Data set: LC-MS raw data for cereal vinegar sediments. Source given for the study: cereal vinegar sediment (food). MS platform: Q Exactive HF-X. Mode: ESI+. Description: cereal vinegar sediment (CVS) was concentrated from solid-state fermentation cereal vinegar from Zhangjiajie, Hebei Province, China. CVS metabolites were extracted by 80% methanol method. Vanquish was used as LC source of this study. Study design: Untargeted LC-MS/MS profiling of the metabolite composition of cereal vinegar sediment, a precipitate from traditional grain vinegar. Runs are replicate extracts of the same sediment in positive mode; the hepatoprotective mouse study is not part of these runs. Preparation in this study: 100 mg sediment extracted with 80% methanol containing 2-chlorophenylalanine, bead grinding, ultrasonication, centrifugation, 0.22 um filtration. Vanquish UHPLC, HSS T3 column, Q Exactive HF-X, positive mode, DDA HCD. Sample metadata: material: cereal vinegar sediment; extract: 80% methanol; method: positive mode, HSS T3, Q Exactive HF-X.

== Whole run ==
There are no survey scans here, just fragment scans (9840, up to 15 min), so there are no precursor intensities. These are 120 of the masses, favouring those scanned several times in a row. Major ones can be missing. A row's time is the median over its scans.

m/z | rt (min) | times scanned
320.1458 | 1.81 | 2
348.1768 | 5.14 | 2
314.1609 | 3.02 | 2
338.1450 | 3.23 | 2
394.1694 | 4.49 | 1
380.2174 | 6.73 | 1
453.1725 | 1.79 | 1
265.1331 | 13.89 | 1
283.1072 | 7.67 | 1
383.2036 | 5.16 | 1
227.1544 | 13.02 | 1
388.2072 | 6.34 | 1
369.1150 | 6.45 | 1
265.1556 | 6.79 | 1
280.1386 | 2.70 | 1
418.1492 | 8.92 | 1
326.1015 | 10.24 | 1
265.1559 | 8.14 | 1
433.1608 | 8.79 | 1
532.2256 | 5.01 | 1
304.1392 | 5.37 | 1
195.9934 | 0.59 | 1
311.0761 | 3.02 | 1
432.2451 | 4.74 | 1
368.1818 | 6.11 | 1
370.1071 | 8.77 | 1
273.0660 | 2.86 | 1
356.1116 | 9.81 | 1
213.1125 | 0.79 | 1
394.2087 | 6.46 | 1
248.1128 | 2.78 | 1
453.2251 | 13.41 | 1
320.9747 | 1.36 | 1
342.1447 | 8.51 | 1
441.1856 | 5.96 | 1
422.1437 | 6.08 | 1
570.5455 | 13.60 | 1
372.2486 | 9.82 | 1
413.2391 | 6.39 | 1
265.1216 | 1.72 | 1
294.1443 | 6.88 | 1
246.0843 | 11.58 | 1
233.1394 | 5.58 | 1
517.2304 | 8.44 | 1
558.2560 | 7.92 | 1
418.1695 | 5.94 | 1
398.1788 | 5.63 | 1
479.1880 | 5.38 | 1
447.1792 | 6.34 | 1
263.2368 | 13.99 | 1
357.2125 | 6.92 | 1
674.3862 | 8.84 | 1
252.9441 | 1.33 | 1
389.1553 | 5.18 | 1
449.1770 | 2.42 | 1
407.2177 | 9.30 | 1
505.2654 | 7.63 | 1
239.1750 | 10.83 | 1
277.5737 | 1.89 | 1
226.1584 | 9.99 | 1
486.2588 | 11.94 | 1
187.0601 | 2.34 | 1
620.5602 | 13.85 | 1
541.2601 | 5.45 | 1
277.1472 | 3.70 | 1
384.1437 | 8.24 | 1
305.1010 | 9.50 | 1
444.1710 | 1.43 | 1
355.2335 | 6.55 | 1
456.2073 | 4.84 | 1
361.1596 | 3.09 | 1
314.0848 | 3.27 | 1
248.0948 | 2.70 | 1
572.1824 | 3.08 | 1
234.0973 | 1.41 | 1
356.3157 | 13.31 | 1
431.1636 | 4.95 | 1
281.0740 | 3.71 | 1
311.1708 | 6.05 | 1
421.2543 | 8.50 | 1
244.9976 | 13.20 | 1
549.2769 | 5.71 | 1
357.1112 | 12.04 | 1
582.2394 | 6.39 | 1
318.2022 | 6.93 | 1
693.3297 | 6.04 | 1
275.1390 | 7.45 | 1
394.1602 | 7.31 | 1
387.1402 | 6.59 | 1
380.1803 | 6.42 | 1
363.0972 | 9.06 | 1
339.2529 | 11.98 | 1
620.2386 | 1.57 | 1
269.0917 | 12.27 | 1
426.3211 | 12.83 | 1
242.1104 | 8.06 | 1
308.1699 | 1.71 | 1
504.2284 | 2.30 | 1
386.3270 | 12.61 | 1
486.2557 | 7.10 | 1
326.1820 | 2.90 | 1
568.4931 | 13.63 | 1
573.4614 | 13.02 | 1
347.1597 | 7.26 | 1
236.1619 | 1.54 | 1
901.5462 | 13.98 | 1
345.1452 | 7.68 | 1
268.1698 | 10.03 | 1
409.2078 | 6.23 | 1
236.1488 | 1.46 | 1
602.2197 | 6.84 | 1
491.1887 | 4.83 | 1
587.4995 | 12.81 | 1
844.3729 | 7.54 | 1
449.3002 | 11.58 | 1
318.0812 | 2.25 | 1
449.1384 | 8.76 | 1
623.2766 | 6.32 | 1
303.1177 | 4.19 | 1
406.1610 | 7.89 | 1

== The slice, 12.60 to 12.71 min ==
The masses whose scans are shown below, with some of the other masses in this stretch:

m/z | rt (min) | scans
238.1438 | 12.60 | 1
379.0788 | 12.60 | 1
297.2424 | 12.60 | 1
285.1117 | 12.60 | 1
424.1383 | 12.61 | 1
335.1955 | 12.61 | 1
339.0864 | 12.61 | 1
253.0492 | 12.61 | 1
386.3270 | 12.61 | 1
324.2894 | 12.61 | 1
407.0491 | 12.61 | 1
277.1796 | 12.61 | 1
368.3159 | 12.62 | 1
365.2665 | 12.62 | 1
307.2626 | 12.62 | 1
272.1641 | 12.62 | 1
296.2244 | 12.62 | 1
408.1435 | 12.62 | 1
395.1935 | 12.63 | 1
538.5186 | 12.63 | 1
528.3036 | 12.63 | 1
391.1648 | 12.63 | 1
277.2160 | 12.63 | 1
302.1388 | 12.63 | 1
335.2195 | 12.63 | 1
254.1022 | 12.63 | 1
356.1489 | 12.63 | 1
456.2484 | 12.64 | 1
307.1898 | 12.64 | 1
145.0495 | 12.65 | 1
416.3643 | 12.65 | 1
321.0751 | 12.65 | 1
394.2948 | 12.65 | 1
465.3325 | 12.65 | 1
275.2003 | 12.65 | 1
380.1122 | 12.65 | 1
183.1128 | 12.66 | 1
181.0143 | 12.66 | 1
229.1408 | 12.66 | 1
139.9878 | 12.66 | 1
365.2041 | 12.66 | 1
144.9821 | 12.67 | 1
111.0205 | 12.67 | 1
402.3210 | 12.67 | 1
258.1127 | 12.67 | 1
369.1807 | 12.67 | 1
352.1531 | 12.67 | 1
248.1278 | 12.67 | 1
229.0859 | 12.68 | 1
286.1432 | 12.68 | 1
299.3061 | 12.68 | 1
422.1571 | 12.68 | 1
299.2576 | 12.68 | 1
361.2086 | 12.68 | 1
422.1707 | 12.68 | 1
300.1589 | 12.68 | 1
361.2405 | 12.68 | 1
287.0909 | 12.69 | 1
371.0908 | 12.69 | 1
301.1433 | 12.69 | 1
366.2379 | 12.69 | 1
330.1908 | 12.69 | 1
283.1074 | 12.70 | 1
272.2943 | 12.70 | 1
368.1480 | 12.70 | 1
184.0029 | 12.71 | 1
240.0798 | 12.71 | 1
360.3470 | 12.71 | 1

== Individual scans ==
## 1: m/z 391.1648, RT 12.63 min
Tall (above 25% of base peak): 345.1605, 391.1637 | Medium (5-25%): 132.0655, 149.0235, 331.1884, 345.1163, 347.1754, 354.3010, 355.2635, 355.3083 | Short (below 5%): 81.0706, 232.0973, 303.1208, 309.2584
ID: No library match. Formula candidates: C15H27N4O6S+, score 0.21. Losses from the precursor: CH2O2 to 345.1605.

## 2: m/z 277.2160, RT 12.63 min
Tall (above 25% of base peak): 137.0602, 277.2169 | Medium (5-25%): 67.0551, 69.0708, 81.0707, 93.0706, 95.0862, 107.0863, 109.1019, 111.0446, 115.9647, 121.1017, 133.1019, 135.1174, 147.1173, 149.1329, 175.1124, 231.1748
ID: Composition C18H29O2+; not identified further. Confidence 1.00. Likely class: Fatty Acyls.
Annotated peaks:
- 67.0551: C5H7+
- 69.0708: C5H9+
- 81.0707: C6H9+
- 93.0706: C7H9+
- 95.0862: C7H11+
- 107.0863: C8H11+
- 109.1019: C8H13+
- 111.0446: C6H7O2+
- 121.1017: C9H13+
- 133.1019: C10H13+
- 135.1174: C10H15+
- 137.0602: C8H9O2+
- 147.1173: C11H15+
- 149.1329: C11H17+
- 175.1124: C12H15O+
- 231.1748: C16H23O+
- 277.2169: C18H29O2+ (precursor)

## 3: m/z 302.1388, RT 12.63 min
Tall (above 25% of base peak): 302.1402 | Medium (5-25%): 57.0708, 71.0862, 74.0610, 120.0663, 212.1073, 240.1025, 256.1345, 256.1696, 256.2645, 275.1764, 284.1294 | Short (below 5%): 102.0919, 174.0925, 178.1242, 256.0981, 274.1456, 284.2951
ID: Composition C17H20NO4+; not identified further. Confidence 0.99.
Annotated peaks:
- 57.0708: C4H9+
- 71.0862: C5H11+
- 74.0610: C3H8NO+
- 102.0919: C5H12NO+
- 120.0663: C4H10NO3+
- 174.0925: C11H12NO+
- 178.1242: C11H16NO+
- 212.1073: C14H14NO+
- 240.1025: C15H14NO2+
- 256.0981: C15H14NO3+
- 256.1345: C16H18NO2+
- 274.1456: C16H20NO3+
- 284.1294: C17H18NO3+
- 302.1402: C17H20NO4+ (precursor)

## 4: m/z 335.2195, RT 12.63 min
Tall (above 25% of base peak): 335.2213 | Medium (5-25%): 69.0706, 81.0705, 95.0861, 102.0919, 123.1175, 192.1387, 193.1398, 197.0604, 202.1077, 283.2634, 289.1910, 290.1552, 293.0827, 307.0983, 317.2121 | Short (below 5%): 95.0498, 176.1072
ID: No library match. No confident formula. Small ions: 123.1175 C9H15+, 102.0919 C5H12NO+, 95.0861 C7H11+, 95.0498 C6H7O+, 81.0705 C6H9+, 69.0706 C5H9+.

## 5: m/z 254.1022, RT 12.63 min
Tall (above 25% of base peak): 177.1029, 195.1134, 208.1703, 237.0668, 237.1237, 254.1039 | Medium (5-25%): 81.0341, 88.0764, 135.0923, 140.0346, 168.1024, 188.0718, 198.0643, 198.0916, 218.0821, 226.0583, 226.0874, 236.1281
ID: Tentative composition C12H16NO5+. Another ion of the same compound would help confirm this.

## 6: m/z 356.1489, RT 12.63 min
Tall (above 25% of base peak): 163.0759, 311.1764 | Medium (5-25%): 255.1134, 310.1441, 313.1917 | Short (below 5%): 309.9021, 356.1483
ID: Tentative composition C20H22NO5+.

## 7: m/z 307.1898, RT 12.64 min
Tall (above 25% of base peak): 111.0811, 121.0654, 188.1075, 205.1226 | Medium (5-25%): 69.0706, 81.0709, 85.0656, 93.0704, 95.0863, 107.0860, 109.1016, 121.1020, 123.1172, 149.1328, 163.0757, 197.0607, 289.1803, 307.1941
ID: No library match. No confident formula. Losses from the precursor: H2O to 289.1803. Small ions: 149.1328 C11H17+, 123.1172 C9H15+, 121.1020 C9H13+, 121.0654 C8H9O+, 111.0811 C7H11O+, 109.1016 C8H13+, 107.0860 C8H11+, 95.0863 C7H11+, 93.0704 C7H9+, 85.0656 C5H9O+, 69.0706 C5H9+.

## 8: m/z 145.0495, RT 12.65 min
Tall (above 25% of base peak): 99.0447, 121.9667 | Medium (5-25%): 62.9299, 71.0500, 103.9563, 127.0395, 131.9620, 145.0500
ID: Composition C6H9O4+; not identified further. Much of the strong signal is not assigned to this ion.

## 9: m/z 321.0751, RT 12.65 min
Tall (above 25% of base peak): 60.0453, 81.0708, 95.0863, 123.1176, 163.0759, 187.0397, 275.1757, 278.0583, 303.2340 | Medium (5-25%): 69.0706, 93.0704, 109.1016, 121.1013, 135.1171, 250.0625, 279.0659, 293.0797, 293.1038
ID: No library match. No confident formula. Losses from the precursor: C2H2O to 279.0659. Small ions: 135.1171 C10H15+, 123.1176 C9H15+, 121.1013 C9H13+, 109.1016 C8H13+, 95.0863 C7H11+, 93.0704 C7H9+, 81.0708 C6H9+, 69.0706 C5H9+.

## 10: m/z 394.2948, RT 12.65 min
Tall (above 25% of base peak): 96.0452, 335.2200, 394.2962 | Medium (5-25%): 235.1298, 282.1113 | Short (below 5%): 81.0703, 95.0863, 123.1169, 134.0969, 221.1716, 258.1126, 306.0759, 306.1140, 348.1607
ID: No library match. No confident formula. Small ions: 134.0969 C9H12N+, 96.0452 C5H6NO+, 95.0863 C7H11+.

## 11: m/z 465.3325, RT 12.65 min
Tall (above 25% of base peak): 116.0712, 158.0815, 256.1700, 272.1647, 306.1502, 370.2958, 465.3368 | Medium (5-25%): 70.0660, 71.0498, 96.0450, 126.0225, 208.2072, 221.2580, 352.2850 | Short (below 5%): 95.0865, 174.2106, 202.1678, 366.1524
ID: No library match. No confident formula. Small ions: 158.0815 C7H12NO3+, 116.0712 C5H10NO2+, 96.0450 C5H6NO+, 71.0498 C4H7O+, 70.0660 C4H8N+.

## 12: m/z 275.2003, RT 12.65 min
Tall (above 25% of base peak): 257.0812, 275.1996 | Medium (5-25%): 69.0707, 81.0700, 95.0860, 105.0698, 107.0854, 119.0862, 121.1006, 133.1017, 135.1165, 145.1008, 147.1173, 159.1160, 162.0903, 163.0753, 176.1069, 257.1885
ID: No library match. No confident formula. Small ions: 147.1173 C11H15+, 133.1017 C10H13+, 119.0862 C9H11+, 105.0698 C8H9+, 95.0860 C7H11+, 81.0700 C6H9+, 69.0707 C5H9+.

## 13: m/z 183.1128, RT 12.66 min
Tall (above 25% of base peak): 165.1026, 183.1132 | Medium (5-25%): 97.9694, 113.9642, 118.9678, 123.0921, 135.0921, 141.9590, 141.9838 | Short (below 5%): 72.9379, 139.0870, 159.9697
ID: Tentative composition C9H15N2O2+. Confidence 0.71.
Annotated peaks:
- 123.0921: C7H11N2+
- 135.0921: C8H11N2+
- 139.0870: C7H11N2O+
- 165.1026: C9H13N2O+
- 183.1132: C9H15N2O2+ (precursor)

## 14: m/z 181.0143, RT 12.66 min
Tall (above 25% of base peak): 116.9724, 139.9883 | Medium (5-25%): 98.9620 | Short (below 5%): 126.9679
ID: Likely inorganic or metal-containing ion. Confidence 0.80.

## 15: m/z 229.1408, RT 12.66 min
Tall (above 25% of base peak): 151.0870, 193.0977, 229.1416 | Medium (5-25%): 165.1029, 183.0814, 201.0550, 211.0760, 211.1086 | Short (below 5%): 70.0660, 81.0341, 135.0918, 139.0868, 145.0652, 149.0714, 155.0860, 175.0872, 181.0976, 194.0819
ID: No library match. No confident formula. Small ions: 135.0918 C8H11N2+.

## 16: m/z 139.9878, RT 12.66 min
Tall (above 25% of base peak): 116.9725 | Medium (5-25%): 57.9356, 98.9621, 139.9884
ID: Likely inorganic or metal-containing ion. Confidence 0.80.

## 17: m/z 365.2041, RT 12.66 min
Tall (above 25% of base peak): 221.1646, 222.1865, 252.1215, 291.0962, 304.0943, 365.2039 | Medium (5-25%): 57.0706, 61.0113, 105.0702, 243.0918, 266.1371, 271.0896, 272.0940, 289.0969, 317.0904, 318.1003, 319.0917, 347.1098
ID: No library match. No confident formula. Small ions: 105.0702 C8H9+, 57.0706 C4H9+.

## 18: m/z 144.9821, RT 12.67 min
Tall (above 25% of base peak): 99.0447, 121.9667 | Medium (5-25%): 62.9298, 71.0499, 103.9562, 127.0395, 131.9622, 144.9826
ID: Likely inorganic or metal-containing ion. Confidence 0.80.

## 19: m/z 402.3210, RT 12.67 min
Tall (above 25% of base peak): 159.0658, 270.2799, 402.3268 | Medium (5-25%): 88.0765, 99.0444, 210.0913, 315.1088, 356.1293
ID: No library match. Formula candidates: C22H44NO5+, score 0.91. Top candidate: [M+H]+ of C22H43NO5. Under C22H44NO5+: peaks explained: 270.2799 C17H36NO+, 159.0658 C7H11O4+, 99.0444 C5H7O2+, 88.0765 C4H10NO+. Losses from the precursor: C5H8O4 to 270.2799.

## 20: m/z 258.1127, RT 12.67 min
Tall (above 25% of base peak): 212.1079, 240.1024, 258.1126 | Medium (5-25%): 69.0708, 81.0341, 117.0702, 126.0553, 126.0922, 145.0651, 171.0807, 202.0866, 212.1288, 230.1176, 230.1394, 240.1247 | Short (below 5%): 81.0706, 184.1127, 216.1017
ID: Composition C15H16NO3+; not identified further. Confidence 0.99.
Annotated peaks:
- 69.0708: C5H9+
- 81.0341: C5H5O+
- 81.0706: C6H9+
- 117.0702: C9H9+
- 126.0553: C6H8NO2+
- 126.0922: C7H12NO+
- 145.0651: C10H9O+
- 171.0807: C12H11O+
- 184.1127: C13H14N+
- 202.0866: C12H12NO2+
- 212.1079: C14H14NO+
- 240.1024: C15H14NO2+
- 258.1126: C15H16NO3+ (precursor)

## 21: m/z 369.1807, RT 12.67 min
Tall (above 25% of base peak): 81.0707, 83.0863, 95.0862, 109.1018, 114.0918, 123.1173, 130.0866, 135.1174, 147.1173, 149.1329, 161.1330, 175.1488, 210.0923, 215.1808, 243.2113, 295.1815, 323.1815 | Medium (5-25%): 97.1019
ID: Tentative composition C21H25N2O4+. This spectrum alone may not be enough to confirm it. Confidence 0.53.
Chance of each structure for C21H24N2O4 [M+H]+:
- NC(CCCCNC(=O)OCC1c2ccccc2-c2ccccc21)C(=O)O: 0.16
- Fmoc-Lys-OH, NCCCCC(NC(=O)OCC1c2ccccc2-c2ccccc21)C(=O)O: 0.12
- none of these: 0.72
Annotated peaks:
- 81.0707: C6H9+
- 83.0863: C6H11+
- 95.0862: C7H11+
- 97.1019: C7H13+
- 109.1018: C8H13+
- 114.0918: C6H12NO+
- 123.1173: C9H15+
- 130.0866: C6H12NO2+
- 135.1174: C10H15+
- 147.1173: C11H15+
- 149.1329: C11H17+
- 161.1330: C12H17+
- 175.1488: C13H19+
- 210.0923: C14H12NO+
- 295.1815: C19H23N2O+

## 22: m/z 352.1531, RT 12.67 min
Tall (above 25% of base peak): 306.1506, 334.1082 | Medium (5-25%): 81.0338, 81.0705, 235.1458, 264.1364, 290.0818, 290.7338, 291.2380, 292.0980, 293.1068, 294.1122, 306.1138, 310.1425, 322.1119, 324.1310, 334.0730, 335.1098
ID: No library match. No confident formula. Losses from the precursor: C2H6O to 306.1138. Small ions: 81.0705 C6H9+, 81.0338 C5H5O+.

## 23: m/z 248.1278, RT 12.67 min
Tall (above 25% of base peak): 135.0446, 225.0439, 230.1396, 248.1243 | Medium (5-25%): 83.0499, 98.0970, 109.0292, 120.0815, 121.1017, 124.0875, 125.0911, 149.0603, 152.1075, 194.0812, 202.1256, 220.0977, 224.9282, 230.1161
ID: Tentative composition C14H18NO3+. Another ion of the same compound would help confirm this.

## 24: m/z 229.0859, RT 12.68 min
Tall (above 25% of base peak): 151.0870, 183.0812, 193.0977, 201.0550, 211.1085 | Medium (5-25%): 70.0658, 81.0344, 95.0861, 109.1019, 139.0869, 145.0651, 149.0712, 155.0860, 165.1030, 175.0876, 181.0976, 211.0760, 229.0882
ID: Tentative composition C14H13O3+.

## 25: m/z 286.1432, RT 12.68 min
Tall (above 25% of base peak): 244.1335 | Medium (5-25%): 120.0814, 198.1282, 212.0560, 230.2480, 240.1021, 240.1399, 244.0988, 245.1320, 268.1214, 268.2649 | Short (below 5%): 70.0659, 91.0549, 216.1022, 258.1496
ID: Ion C17H20NO3+, likely [M+H]+ of C17H19NO3; structure open. Confidence 0.77.
Annotated peaks:
- 70.0659: C4H8N+
- 91.0549: C7H7+
- 120.0814: C8H10N+
- 198.1282: C14H16N+
- 216.1022: C13H14NO2+
- 240.1021: C15H14NO2+
- 240.1399: C16H18NO+
- 244.0988: C14H14NO3+
- 244.1335: C15H18NO2+
- 258.1496: C16H20NO2+

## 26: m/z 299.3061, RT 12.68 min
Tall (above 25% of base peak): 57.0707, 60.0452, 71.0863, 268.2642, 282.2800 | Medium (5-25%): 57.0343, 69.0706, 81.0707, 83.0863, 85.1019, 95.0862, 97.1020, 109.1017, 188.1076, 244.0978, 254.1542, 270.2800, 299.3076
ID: Ion C18H39N2O+, likely [M+H]+ of C18H38N2O; structure open. Confidence 0.85.
Annotated peaks:
- 57.0343: C3H5O+
- 57.0707: C4H9+
- 60.0452: C2H6NO+
- 69.0706: C5H9+
- 71.0863: C5H11+
- 81.0707: C6H9+
- 83.0863: C6H11+
- 85.1019: C6H13+
- 95.0862: C7H11+
- 97.1020: C7H13+
- 109.1017: C8H13+
- 268.2642: C17H34NO+
- 270.2800: C17H36NO+
- 282.2800: C18H36NO+
- 299.3076: C18H39N2O+ (precursor)

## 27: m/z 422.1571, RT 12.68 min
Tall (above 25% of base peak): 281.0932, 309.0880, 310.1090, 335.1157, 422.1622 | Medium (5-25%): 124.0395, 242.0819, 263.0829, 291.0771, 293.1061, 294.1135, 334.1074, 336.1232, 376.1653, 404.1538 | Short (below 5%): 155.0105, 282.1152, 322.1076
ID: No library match. No confident formula. Small ions: 124.0395 C6H6NO2+.

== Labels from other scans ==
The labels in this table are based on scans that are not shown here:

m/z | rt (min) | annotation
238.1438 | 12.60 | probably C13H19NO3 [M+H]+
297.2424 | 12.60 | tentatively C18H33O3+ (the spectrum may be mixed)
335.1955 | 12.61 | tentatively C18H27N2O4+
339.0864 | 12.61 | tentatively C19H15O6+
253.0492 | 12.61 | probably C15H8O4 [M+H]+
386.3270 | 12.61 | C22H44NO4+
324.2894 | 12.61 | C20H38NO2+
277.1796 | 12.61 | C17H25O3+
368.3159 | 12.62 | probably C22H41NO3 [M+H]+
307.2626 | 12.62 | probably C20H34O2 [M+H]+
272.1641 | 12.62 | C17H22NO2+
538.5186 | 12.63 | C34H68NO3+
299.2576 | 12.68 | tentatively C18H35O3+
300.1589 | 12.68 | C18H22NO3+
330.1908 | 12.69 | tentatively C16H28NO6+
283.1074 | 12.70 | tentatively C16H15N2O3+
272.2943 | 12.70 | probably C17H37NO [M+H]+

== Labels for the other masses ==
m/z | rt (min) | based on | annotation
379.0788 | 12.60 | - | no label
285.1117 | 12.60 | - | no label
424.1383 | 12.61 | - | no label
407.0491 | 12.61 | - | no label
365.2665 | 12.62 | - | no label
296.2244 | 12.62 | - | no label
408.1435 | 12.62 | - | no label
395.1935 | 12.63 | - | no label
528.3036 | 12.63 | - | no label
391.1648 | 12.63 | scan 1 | no label
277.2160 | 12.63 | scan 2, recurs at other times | C18H29O2+ (perhaps background, or a peak's tail)
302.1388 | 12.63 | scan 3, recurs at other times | C17H20NO4+ (perhaps background, or a peak's tail)
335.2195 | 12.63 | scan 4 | no label
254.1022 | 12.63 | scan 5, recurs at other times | tentatively C12H16NO5+ (perhaps background, or a peak's tail)
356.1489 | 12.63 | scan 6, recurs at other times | tentatively C20H22NO5+ (perhaps background, or a peak's tail)
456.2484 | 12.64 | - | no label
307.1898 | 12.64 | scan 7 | no label
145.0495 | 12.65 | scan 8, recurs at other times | probably C6H9O4+ (the spectrum may be mixed) (perhaps background, or a peak's tail)
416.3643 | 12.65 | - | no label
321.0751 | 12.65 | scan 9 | no label
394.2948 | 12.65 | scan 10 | no label
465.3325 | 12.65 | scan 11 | no label
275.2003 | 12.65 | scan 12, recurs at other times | no label (perhaps background, or a peak's tail)
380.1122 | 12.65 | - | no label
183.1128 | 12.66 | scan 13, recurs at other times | tentatively C9H15N2O2+ (perhaps background, or a peak's tail)
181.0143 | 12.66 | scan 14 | probably an inorganic or metal-containing ion
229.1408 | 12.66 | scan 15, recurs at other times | no label (perhaps background, or a peak's tail)
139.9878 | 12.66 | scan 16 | probably an inorganic or metal-containing ion
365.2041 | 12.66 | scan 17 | no label
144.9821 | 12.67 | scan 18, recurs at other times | probably an inorganic or metal-containing ion (perhaps background, or a peak's tail)
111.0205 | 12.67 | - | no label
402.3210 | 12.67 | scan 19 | no label
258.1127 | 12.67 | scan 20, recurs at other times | C15H16NO3+ (perhaps background, or a peak's tail)
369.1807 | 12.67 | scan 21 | tentatively C21H25N2O4+
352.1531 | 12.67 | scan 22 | no label
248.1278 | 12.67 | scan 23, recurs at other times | tentatively C14H18NO3+ (perhaps background, or a peak's tail)
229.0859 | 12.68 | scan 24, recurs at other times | tentatively C14H13O3+ (perhaps background, or a peak's tail)
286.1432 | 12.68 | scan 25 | probably C17H19NO3 [M+H]+
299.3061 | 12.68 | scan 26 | probably C18H38N2O [M+H]+
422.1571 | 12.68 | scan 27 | no label
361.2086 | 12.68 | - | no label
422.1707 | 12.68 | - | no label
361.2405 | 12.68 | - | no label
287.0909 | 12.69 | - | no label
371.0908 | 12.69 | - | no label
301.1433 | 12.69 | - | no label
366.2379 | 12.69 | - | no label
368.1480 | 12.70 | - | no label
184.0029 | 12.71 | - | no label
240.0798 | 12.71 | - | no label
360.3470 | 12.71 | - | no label